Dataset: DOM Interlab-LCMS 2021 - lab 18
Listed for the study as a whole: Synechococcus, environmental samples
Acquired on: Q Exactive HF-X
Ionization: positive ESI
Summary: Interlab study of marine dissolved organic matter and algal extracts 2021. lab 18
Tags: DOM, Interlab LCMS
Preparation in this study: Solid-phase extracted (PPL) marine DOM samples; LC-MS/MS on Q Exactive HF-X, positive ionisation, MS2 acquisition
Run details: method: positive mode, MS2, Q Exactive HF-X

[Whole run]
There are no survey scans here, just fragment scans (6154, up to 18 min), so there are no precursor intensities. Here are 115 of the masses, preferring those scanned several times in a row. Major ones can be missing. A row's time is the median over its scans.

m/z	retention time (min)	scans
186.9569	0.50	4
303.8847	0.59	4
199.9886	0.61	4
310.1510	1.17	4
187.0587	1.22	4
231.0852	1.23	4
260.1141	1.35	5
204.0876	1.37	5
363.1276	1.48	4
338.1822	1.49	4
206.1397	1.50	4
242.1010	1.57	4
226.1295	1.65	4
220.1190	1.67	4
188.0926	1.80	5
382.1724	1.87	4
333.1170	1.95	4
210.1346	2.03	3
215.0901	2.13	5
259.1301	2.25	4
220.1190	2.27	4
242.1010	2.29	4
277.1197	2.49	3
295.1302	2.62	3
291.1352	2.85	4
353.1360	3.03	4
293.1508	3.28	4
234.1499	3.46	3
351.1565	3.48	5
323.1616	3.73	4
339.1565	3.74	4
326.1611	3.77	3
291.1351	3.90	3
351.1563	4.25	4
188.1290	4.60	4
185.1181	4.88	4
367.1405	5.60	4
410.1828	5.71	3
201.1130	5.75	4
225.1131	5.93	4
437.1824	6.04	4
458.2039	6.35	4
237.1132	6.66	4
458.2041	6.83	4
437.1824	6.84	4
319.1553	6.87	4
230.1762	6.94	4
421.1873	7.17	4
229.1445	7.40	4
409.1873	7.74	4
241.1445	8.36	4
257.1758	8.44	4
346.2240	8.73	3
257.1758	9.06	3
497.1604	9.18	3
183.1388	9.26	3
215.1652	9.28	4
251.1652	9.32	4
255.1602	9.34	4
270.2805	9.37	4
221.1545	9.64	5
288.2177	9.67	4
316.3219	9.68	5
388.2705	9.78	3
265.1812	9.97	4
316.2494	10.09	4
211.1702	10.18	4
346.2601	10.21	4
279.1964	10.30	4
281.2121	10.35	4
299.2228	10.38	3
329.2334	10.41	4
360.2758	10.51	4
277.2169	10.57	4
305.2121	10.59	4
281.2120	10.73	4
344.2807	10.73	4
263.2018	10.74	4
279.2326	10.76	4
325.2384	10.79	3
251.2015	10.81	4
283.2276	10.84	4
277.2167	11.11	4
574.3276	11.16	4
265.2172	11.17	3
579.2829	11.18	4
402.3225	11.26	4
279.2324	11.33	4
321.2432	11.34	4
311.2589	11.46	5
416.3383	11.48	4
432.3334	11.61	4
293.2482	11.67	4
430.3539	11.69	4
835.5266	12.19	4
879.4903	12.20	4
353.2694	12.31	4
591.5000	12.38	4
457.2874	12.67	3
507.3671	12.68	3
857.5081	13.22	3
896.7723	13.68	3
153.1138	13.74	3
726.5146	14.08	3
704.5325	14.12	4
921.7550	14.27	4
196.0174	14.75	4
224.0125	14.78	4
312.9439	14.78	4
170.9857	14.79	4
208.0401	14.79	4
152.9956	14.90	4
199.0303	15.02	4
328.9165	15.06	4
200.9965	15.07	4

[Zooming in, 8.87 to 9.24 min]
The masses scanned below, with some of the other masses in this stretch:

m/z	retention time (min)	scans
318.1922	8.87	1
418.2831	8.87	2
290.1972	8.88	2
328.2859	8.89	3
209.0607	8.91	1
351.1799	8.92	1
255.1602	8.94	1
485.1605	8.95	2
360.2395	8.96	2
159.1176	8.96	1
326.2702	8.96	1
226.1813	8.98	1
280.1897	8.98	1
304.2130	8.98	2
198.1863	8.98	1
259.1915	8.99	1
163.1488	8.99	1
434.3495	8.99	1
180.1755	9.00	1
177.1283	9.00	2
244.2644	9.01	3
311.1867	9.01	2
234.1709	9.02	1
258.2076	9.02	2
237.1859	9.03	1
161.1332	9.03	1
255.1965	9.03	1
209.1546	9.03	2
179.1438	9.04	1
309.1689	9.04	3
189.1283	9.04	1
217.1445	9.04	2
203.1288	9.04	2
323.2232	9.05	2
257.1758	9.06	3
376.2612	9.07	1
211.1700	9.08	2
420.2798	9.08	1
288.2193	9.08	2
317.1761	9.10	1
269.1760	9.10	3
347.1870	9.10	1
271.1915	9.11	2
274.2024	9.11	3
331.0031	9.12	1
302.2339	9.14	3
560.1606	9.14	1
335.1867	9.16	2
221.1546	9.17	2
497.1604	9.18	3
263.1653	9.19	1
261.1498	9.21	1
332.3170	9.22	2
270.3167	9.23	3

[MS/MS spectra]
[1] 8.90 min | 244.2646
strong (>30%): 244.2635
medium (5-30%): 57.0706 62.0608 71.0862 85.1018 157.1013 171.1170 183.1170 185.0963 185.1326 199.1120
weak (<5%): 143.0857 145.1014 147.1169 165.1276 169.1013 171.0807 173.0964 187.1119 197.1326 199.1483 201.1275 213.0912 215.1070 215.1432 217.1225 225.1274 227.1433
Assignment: Composition C15H34NO+; not identified further.

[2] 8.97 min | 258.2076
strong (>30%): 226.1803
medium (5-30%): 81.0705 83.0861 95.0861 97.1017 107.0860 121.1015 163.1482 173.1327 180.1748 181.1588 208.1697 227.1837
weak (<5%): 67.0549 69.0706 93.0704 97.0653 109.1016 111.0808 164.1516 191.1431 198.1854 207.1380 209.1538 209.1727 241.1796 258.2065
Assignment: Composition C14H28NO3+; not identified further. Estimated probability 1.00. Likely class: Fatty Acyls.
Annotated peaks:
m/z 81.0705 C6H9+
m/z 83.0861 C6H11+
m/z 95.0861 C7H11+
m/z 97.1017 C7H13+
m/z 107.0860 C8H11+
m/z 163.1482 C12H19+
m/z 173.1327 C13H17+
m/z 180.1748 C12H22N+ loss of C2H6O3
m/z 181.1588 C12H21O+ loss of C2H7NO2
m/z 198.1854 C12H24NO+ loss of C2H4O2
m/z 208.1697 C13H22NO+
m/z 226.1803 C13H24NO2+ loss of CH4O
m/z 258.2065 precursor

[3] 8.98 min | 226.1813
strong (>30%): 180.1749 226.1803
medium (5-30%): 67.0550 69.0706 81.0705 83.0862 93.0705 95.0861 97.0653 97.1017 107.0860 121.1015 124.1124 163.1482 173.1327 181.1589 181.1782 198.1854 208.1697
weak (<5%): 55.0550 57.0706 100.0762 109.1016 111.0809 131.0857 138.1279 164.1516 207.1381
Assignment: Composition C13H24NO2+; not identified further. Estimated probability 0.99.
Annotated peaks:
m/z 55.0550 C4H7+
m/z 57.0706 C4H9+
m/z 67.0550 C5H7+
m/z 69.0706 C5H9+
m/z 81.0705 C6H9+
m/z 83.0862 C6H11+
m/z 93.0705 C7H9+
m/z 95.0861 C7H11+
m/z 97.0653 C6H9O+
m/z 97.1017 C7H13+
m/z 100.0762 C5H10NO+
m/z 107.0860 C8H11+
m/z 109.1016 C8H13+
m/z 111.0809 C7H11O+
m/z 124.1124 C8H14N+
m/z 131.0857 C10H11+
m/z 138.1279 C9H16N+ loss of C4H8O2
m/z 163.1482 C12H19+ loss of CH5NO2
m/z 173.1327 C13H17+ loss of 2 H2O + NH3
m/z 180.1749 C12H22N+ loss of CH2O2
m/z 181.1589 C12H21O+ loss of CH3NO
m/z 198.1854 C12H24NO+ loss of CO
m/z 208.1697 C13H22NO+ loss of H2O
m/z 226.1803 precursor

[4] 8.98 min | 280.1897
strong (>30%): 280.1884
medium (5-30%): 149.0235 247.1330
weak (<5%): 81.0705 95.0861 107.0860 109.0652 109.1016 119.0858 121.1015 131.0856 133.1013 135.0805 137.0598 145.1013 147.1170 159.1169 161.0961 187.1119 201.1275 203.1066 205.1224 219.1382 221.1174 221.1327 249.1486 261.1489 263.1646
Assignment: Composition C14H27NNaO3+; not identified further. Another ion of the same compound would help confirm this.

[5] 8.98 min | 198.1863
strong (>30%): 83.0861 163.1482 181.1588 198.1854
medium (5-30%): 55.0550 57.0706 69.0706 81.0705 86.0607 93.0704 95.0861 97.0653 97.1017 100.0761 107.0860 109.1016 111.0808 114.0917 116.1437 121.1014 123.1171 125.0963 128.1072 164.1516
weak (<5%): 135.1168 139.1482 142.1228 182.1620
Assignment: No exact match. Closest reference: 12-Hydroxy lauric acid, O=C(O)CCCCCCCCCCCO ([M+H-H2O]+ 199.1693), shifted by -0.9840 (+HN -O). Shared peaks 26, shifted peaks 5. That gives C12H24NO+. Likely change: O replaced by NH (such as acid to amide). The link is tentative.
Annotated peaks:
m/z 55.0550 C4H7+
m/z 57.0706 C4H9+
m/z 69.0706 C5H9+
m/z 81.0705 C6H9+
m/z 83.0861 C6H11+
m/z 93.0704 C7H9+
m/z 95.0861 C7H11+
m/z 97.0653 C6H9O+
m/z 97.1017 C7H13+
m/z 100.0761 C5H10NO+ loss of C7H14
m/z 107.0860 C8H11+
m/z 109.1016 C8H13+ loss of C4H11NO
m/z 111.0808 C7H11O+ loss of C5H13N
m/z 114.0917 C6H12NO+ loss of C6H12
m/z 123.1171 C9H15+ loss of C3H9NO
m/z 125.0963 C8H13O+ loss of C4H11N
m/z 128.1072 C7H14NO+ loss of C5H10
m/z 135.1168 C10H15+
m/z 139.1482 C10H19+ loss of C2H5NO
m/z 142.1228 C8H16NO+ loss of C4H8
m/z 163.1482 C12H19+ loss of H2O + NH3
m/z 181.1588 C12H21O+ loss of NH3
m/z 198.1854 precursor

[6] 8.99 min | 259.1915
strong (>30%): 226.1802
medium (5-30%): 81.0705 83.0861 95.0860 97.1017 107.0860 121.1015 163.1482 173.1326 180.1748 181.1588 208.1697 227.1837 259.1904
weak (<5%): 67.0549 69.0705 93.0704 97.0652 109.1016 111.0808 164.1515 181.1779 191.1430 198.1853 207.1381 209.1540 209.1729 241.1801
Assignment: Likely formula C14H26O4 ([M+H]+, ion C14H27O4+). Much of the strong signal is not assigned to this ion.

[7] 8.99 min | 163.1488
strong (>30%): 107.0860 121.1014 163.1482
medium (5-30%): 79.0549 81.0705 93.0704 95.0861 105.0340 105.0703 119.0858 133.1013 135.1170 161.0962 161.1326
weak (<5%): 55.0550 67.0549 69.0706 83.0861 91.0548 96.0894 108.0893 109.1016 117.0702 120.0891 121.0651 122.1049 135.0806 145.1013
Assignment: Composition C12H19+; not identified further. Estimated probability 1.00.
Annotated peaks:
m/z 55.0550 C4H7+
m/z 67.0549 C5H7+ loss of C7H12
m/z 69.0706 C5H9+ loss of C7H10
m/z 79.0549 C6H7+ loss of C6H12
m/z 81.0705 C6H9+ loss of C6H10
m/z 83.0861 C6H11+ loss of C6H8
m/z 91.0548 C7H7+ loss of C5H12
m/z 93.0704 C7H9+ loss of C5H10
m/z 95.0861 C7H11+ loss of C5H8
m/z 105.0703 C8H9+ loss of C4H10
m/z 107.0860 C8H11+ loss of C4H8
m/z 109.1016 C8H13+ loss of C4H6
m/z 119.0858 C9H11+ loss of C3H8
m/z 133.1013 C10H13+ loss of C2H6
m/z 135.1170 C10H15+ loss of C2H4
m/z 163.1482 precursor

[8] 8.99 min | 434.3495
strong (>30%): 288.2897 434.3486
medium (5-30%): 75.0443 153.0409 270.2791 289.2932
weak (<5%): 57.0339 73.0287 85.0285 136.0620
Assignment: Composition C23H48NO6+; not identified further. Estimated probability 0.96.
Annotated peaks:
m/z 75.0443 C3H7O2+
m/z 270.2791 C17H36NO+
m/z 288.2897 C17H38NO2+
m/z 434.3486 precursor

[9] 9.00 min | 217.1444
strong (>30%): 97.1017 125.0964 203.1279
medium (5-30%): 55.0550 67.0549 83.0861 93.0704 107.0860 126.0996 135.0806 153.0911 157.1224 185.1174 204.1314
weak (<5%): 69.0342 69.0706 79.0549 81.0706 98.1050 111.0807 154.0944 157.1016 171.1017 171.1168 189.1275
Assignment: [M+H]+ of C11H20O4, probably Dimethyl azelate, COC(=O)CCCCCCCC(=O)OC. Estimated probability 0.70. Likely class: Fatty Acyls.
Chance of each structure for C11H20O4 [M+H]+:
0.70 Dimethyl azelate, COC(=O)CCCCCCCC(=O)OC
0.04 10-Methoxy-10-oxodecanoic acid, COC(=O)CCCCCCCCC(=O)O
0.26 something else
Annotated peaks:
m/z 55.0550 C4H7+
m/z 67.0549 C5H7+
m/z 83.0861 C6H11+
m/z 93.0704 C7H9+
m/z 97.1017 C7H13+
m/z 107.0860 C8H11+
m/z 125.0964 C8H13O+ loss of C3H8O3
m/z 135.0806 C9H11O+
m/z 153.0911 C9H13O2+
m/z 157.1224 C9H17O2+ loss of C2H4O2
m/z 185.1174 C10H17O3+ loss of CH4O
m/z 203.1279 C10H19O4+ loss of CH2

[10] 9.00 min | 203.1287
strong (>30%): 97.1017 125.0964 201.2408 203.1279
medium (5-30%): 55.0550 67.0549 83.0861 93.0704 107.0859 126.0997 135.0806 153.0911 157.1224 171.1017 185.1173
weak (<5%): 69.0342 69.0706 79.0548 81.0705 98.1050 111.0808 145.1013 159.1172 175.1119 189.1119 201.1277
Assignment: Composition C10H19O4+; not identified further. May be an in-source fragment. Estimated probability 1.00.
Annotated peaks:
m/z 55.0550 C4H7+
m/z 67.0549 C5H7+
m/z 69.0342 C4H5O+
m/z 79.0548 C6H7+
m/z 81.0705 C6H9+
m/z 83.0861 C6H11+
m/z 93.0704 C7H9+
m/z 97.1017 C7H13+
m/z 107.0859 C8H11+
m/z 125.0964 C8H13O+ loss of C2H6O3
m/z 135.0806 C9H11O+
m/z 153.0911 C9H13O2+
m/z 157.1224 C9H17O2+ loss of CH2O2
m/z 171.1017 C9H15O3+ loss of CH4O
m/z 185.1173 C10H17O3+ loss of H2O
m/z 203.1279 precursor

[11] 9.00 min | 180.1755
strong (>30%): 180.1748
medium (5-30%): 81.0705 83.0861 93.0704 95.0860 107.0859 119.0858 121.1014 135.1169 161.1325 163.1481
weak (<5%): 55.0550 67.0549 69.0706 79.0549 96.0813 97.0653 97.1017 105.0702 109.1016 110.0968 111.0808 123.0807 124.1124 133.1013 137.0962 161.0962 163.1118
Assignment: Composition C12H22N+; not identified further. Estimated probability 0.99.
Annotated peaks:
m/z 55.0550 C4H7+
m/z 67.0549 C5H7+
m/z 69.0706 C5H9+
m/z 79.0549 C6H7+
m/z 81.0705 C6H9+ loss of C6H13N
m/z 83.0861 C6H11+ loss of C6H11N
m/z 93.0704 C7H9+ loss of C5H13N
m/z 95.0860 C7H11+ loss of C5H11N
m/z 96.0813 C6H10N+ loss of C6H12
m/z 97.1017 C7H13+ loss of C5H9N
m/z 107.0859 C8H11+ loss of C4H11N
m/z 109.1016 C8H13+ loss of C4H9N
m/z 110.0968 C7H12N+ loss of C5H10
m/z 124.1124 C8H14N+ loss of C4H8
m/z 135.1169 C10H15+ loss of C2H7N
m/z 163.1481 C12H19+ loss of NH3
m/z 180.1748 precursor

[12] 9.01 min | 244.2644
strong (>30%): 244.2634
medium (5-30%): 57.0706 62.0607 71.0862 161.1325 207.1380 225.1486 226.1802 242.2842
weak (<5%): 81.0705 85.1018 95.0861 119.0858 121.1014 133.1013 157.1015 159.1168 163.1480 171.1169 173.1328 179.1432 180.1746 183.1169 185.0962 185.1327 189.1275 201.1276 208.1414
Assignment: Composition C15H34NO+; not identified further.

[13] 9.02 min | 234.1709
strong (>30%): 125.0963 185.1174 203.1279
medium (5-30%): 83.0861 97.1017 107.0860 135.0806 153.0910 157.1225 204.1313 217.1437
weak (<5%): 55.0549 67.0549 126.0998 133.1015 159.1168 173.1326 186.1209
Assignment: Elutes with scan 9, and together they fit one molecule, C11H20O4, as [M+H]+ there and [M+NH4]+ here. Tentatively Dimethyl azelate, COC(=O)CCCCCCCC(=O)OC (C11H20O4, [M+NH4]+). Estimated probability 0.51. Likely class: Fatty Acyls.
Chance of each structure for C11H20O4 [M+NH4]+:
0.51 Dimethyl azelate, COC(=O)CCCCCCCC(=O)OC
0.06 10-Methoxy-10-oxodecanoic acid, COC(=O)CCCCCCCCC(=O)O
0.43 something else
Annotated peaks:
m/z 83.0861 C6H11+
m/z 97.1017 C7H13+
m/z 107.0860 C8H11+
m/z 125.0963 C8H13O+
m/z 135.0806 C9H11O+
m/z 153.0910 C9H13O2+
m/z 157.1225 C9H17O2+ loss of C2H7NO2
m/z 185.1174 C10H17O3+
m/z 203.1279 C10H19O4+ loss of CH5N
m/z 217.1437 C11H21O4+ loss of NH3

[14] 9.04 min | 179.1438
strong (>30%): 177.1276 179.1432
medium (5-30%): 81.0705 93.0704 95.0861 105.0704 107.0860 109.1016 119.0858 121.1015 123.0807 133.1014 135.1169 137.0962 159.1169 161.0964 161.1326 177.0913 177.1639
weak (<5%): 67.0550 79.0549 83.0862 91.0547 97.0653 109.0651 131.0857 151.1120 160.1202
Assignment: Composition C12H19O+; not identified further. Estimated probability 1.00.
Annotated peaks:
m/z 67.0550 C5H7+
m/z 79.0549 C6H7+
m/z 81.0705 C6H9+ loss of C6H10O
m/z 83.0862 C6H11+ loss of C6H8O
m/z 91.0547 C7H7+ loss of C5H12O
m/z 93.0704 C7H9+ loss of C5H10O
m/z 95.0861 C7H11+ loss of C5H8O
m/z 97.0653 C6H9O+ loss of C6H10
m/z 105.0704 C8H9+ loss of C4H10O
m/z 107.0860 C8H11+ loss of C4H8O
m/z 109.0651 C7H9O+ loss of C5H10
m/z 109.1016 C8H13+ loss of C4H6O
m/z 119.0858 C9H11+ loss of C3H8O
m/z 123.0807 C8H11O+ loss of C4H8
m/z 131.0857 C10H11+
m/z 133.1014 C10H13+ loss of C2H6O
m/z 135.1169 C10H15+ loss of C2H4O
m/z 137.0962 C9H13O+ loss of C3H6
m/z 151.1120 C10H15O+ loss of C2H4
m/z 161.1326 C12H17+ loss of H2O
m/z 179.1432 precursor

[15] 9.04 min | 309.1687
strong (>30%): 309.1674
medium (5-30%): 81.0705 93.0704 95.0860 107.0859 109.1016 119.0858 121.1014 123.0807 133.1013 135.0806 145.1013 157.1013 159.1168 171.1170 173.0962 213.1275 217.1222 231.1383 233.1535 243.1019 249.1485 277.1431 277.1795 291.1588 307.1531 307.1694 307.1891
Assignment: Ion formula probably C15H26NaO5+. Estimated probability 0.56.
Annotated peaks:
m/z 81.0705 C6H9+
m/z 93.0704 C7H9+
m/z 95.0860 C7H11+
m/z 107.0859 C8H11+
m/z 109.1016 C8H13+
m/z 119.0858 C9H11+
m/z 123.0807 C8H11O+
m/z 133.1013 C10H13+
m/z 135.0806 C9H11O+
m/z 145.1013 C11H13+
m/z 157.1013 C12H13+
m/z 159.1168 C12H15+
m/z 171.1170 C13H15+
m/z 173.0962 C12H13O+
m/z 213.1275 C15H17O+
m/z 217.1222 C14H17O2+
m/z 231.1383 C15H19O2+
m/z 233.1535 C15H21O2+
m/z 249.1485 C15H21O3+
m/z 277.1431 C14H22NaO4+ loss of CH4O
m/z 291.1588 C15H24NaO4+ loss of H2O
m/z 309.1674 precursor

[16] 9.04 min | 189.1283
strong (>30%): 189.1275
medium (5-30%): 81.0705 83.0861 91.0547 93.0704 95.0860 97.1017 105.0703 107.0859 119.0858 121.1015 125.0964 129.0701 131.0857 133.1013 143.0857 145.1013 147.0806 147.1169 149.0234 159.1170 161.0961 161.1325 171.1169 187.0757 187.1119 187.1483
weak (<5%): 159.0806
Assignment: Composition C13H17O+; not identified further. Estimated probability 0.99.
Annotated peaks:
m/z 81.0705 C6H9+
m/z 83.0861 C6H11+
m/z 91.0547 C7H7+ loss of C6H10O
m/z 93.0704 C7H9+ loss of C6H8O
m/z 95.0860 C7H11+ loss of C6H6O
m/z 97.1017 C7H13+ loss of C6H4O
m/z 105.0703 C8H9+ loss of C5H8O
m/z 107.0859 C8H11+ loss of C5H6O
m/z 119.0858 C9H11+ loss of C4H6O
m/z 125.0964 C8H13O+ loss of C5H4
m/z 129.0701 C10H9+ loss of C3H8O
m/z 131.0857 C10H11+ loss of C3H6O
m/z 133.1013 C10H13+ loss of C3H4O
m/z 143.0857 C11H11+ loss of C2H6O
m/z 145.1013 C11H13+ loss of C2H4O
m/z 147.0806 C10H11O+ loss of C3H6
m/z 147.1169 C11H15+ loss of C2H2O
m/z 159.0806 C11H11O+ loss of C2H6
m/z 159.1170 C12H15+ loss of CH2O
m/z 161.0961 C11H13O+ loss of C2H4
m/z 161.1325 C12H17+ loss of CO
m/z 171.1169 C13H15+ loss of H2O
m/z 189.1275 precursor

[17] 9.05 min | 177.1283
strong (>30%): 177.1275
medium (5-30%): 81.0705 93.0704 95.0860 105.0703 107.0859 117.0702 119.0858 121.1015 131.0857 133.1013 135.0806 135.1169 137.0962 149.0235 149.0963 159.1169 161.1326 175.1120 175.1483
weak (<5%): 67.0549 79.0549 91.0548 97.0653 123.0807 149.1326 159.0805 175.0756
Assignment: Composition C12H17O+; not identified further. Estimated probability 1.00.
Annotated peaks:
m/z 67.0549 C5H7+
m/z 79.0549 C6H7+ loss of C6H10O
m/z 81.0705 C6H9+ loss of C6H8O
m/z 91.0548 C7H7+ loss of C5H10O
m/z 93.0704 C7H9+ loss of C5H8O
m/z 95.0860 C7H11+ loss of C5H6O
m/z 97.0653 C6H9O+ loss of C6H8
m/z 105.0703 C8H9+ loss of C4H8O
m/z 107.0859 C8H11+ loss of C4H6O
m/z 117.0702 C9H9+ loss of C3H8O
m/z 119.0858 C9H11+ loss of C3H6O
m/z 123.0807 C8H11O+ loss of C4H6
m/z 131.0857 C10H11+ loss of C2H6O
m/z 133.1013 C10H13+ loss of C2H4O
m/z 135.0806 C9H11O+ loss of C3H6
m/z 135.1169 C10H15+ loss of C2H2O
m/z 137.0962 C9H13O+ loss of C3H4
m/z 149.0963 C10H13O+ loss of C2H4
m/z 149.1326 C11H17+ loss of CO
m/z 159.1169 C12H15+ loss of H2O
m/z 177.1275 precursor

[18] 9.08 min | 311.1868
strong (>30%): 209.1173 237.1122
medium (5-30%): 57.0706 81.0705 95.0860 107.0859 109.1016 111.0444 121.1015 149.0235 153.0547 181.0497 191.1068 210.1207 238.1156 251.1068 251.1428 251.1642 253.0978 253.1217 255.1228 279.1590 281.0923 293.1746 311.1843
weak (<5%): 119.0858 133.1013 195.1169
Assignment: Likely formula C17H26O5 ([M+H]+, ion C17H27O5+). Estimated probability 0.78.
Annotated peaks:
m/z 57.0706 C4H9+
m/z 81.0705 C6H9+
m/z 95.0860 C7H11+
m/z 107.0859 C8H11+
m/z 109.1016 C8H13+
m/z 111.0444 C6H7O2+
m/z 119.0858 C9H11+
m/z 133.1013 C10H13+
m/z 149.0235 C8H5O3+
m/z 153.0547 C8H9O3+
m/z 181.0497 C9H9O4+
m/z 191.1068 C12H15O2+
m/z 195.1169 C15H15+
m/z 209.1173 C12H17O3+
m/z 237.1122 C13H17O4+ loss of C4H10O
m/z 251.1642 C15H23O3+ loss of C2H4O2
m/z 255.1228 C13H19O5+ loss of C4H8
m/z 279.1590 C16H23O4+ loss of CH4O
m/z 293.1746 C17H25O4+ loss of H2O
m/z 311.1843 precursor

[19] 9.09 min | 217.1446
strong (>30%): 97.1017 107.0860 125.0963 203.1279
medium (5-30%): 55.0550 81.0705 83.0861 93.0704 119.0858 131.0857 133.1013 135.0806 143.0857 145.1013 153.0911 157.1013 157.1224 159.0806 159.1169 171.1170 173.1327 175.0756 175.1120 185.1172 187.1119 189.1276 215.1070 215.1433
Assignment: Likely formula C11H20O4 ([M+H]+, ion C11H21O4+). Estimated probability 0.96.
Chance of each structure for C11H20O4 [M+H]+:
0.16 Dimethyl azelate, COC(=O)CCCCCCCC(=O)OC
0.07 azelaic acid monoethyl ester, CCOC(=O)CCCCCCCC(=O)O
0.06 10-Methoxy-10-oxodecanoic acid, COC(=O)CCCCCCCCC(=O)O
0.71 something else
Annotated peaks:
m/z 55.0550 C4H7+
m/z 81.0705 C6H9+
m/z 83.0861 C6H11+
m/z 93.0704 C7H9+
m/z 97.1017 C7H13+
m/z 107.0860 C8H11+
m/z 119.0858 C9H11+
m/z 125.0963 C8H13O+ loss of C3H8O3
m/z 131.0857 C10H11+
m/z 133.1013 C10H13+
m/z 135.0806 C9H11O+
m/z 145.1013 C11H13+
m/z 153.0911 C9H13O2+
m/z 157.1224 C9H17O2+ loss of C2H4O2
m/z 185.1172 C10H17O3+ loss of CH4O
m/z 203.1279 C10H19O4+ loss of CH2

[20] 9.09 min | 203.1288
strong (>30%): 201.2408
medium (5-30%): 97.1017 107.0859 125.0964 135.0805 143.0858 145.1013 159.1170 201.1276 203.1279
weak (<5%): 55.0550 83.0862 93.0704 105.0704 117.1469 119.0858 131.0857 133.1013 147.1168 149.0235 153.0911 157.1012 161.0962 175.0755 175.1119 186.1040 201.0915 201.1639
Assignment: Ion formula probably C10H19O4+. May be an in-source fragment. Much of the strong signal is not assigned to this ion.

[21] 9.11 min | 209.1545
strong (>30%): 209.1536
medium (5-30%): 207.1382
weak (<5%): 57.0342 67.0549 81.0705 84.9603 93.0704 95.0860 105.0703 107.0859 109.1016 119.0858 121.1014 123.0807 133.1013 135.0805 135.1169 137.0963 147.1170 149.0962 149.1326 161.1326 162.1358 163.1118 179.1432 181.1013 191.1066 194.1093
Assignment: Composition C13H21O2+; not identified further. Estimated probability 1.00.
Annotated peaks:
m/z 57.0342 C3H5O+
m/z 67.0549 C5H7+
m/z 81.0705 C6H9+
m/z 93.0704 C7H9+
m/z 95.0860 C7H11+
m/z 105.0703 C8H9+
m/z 107.0859 C8H11+
m/z 109.1016 C8H13+
m/z 119.0858 C9H11+ loss of C4H10O2
m/z 123.0807 C8H11O+ loss of C5H10O
m/z 133.1013 C10H13+ loss of C3H8O2
m/z 135.0805 C9H11O+ loss of C4H10O
m/z 135.1169 C10H15+ loss of C3H6O2
m/z 137.0963 C9H13O+ loss of C4H8O
m/z 147.1170 C11H15+ loss of C2H6O2
m/z 149.0962 C10H13O+ loss of C3H8O
m/z 149.1326 C11H17+ loss of C2H4O2
m/z 161.1326 C12H17+ loss of CH4O2
m/z 163.1118 C11H15O+ loss of C2H6O
m/z 179.1432 C12H19O+ loss of CH2O
m/z 209.1536 precursor

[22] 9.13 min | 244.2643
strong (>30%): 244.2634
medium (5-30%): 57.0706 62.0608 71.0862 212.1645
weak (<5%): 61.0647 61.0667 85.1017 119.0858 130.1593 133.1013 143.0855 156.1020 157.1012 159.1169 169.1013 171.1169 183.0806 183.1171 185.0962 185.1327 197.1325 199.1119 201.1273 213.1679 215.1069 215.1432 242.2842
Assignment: Likely formula C15H33NO ([M+H]+, ion C15H34NO+). Estimated probability 0.78.
Chance of each structure for C15H33NO [M+H]+:
0.13 2-(tridecan-2-ylamino)ethanol, CCCCCCCCCCCC(C)NCCO
0.87 something else
Annotated peaks:
m/z 57.0706 C4H9+
m/z 61.0647 C3H9O+
m/z 62.0608 C2H8NO+
m/z 71.0862 C5H11+
m/z 85.1017 C6H13+
m/z 130.1593 C8H20N+
m/z 244.2634 precursor

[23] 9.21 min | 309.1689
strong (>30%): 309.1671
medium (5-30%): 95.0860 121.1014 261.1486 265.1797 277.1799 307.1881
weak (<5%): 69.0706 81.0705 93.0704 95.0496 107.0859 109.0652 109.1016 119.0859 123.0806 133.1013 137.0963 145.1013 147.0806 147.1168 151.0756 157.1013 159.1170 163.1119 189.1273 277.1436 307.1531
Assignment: Likely formula C15H26O5 ([M+Na]+, ion C15H26NaO5+). Another ion of the same compound would help confirm this. Estimated probability 0.73.
Annotated peaks:
m/z 69.0706 C5H9+
m/z 81.0705 C6H9+
m/z 93.0704 C7H9+
m/z 95.0496 C6H7O+
m/z 95.0860 C7H11+
m/z 107.0859 C8H11+
m/z 109.0652 C7H9O+
m/z 109.1016 C8H13+
m/z 119.0859 C9H11+
m/z 123.0806 C8H11O+
m/z 133.1013 C10H13+
m/z 137.0963 C9H13O+
m/z 145.1013 C11H13+
m/z 147.0806 C10H11O+
m/z 147.1168 C11H15+
m/z 151.0756 C9H11O2+
m/z 157.1013 C12H13+
m/z 159.1170 C12H15+
m/z 163.1119 C11H15O+
m/z 189.1273 C13H17O+
m/z 309.1671 precursor

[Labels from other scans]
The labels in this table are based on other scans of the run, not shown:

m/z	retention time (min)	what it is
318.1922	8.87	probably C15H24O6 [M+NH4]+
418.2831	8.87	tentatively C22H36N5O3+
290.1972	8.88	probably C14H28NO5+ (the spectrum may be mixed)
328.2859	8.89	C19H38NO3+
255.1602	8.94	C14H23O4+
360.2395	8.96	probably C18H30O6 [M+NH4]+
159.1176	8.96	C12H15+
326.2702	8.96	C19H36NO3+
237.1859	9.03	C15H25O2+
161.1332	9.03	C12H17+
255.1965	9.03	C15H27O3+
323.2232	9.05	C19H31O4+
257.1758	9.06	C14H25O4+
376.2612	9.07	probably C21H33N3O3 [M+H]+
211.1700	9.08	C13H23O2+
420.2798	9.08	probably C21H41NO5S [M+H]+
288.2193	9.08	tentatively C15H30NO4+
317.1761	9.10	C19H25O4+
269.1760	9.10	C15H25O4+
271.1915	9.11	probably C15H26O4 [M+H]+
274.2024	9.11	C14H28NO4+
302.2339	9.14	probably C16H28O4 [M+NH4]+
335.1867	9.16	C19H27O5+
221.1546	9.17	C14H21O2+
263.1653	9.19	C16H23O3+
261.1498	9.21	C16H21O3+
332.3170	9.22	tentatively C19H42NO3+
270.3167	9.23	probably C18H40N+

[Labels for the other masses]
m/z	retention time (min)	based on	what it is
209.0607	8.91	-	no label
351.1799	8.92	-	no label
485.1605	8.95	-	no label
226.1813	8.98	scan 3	C13H24NO2+
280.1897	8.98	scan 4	probably C14H27NNaO3+
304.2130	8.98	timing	probably [M+NH4]+ of the molecule that gives 309.1689 (C15H26O5)
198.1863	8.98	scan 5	C12H24NO+
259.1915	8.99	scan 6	probably C14H26O4 [M+H]+ (the spectrum may be mixed)
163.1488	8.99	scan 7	C12H19+
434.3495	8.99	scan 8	C23H48NO6+
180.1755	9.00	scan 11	C12H22N+
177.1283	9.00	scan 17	C12H17O+
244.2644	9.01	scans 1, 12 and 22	probably C15H33NO [M+H]+
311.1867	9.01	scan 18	probably C17H26O5 [M+H]+
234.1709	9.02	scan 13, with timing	probably [M+NH4]+ of the molecule that gives 217.1445 (likely Dimethyl azelate)
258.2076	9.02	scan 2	C14H28NO3+
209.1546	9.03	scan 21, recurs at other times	C13H21O2+ (perhaps background, or a peak's tail)
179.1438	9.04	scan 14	C12H19O+
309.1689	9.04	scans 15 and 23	probably C15H26O5 [M+Na]+
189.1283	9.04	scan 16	C13H17O+
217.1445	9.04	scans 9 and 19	likely Dimethyl azelate, C11H20O4 [M+H]+
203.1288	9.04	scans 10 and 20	C10H19O4+
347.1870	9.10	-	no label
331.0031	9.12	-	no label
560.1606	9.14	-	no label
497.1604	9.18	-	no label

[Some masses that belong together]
- At 9.04 min, 2 masses probably come from one molecule, C15H26O5: 309.1689 [M+Na]+ and 304.2130 [M+NH4]+.
- At 9.04 min, 2 masses probably come from one molecule, likely Dimethyl azelate (C11H20O4): 217.1445 [M+H]+ and 234.1709 [M+NH4]+.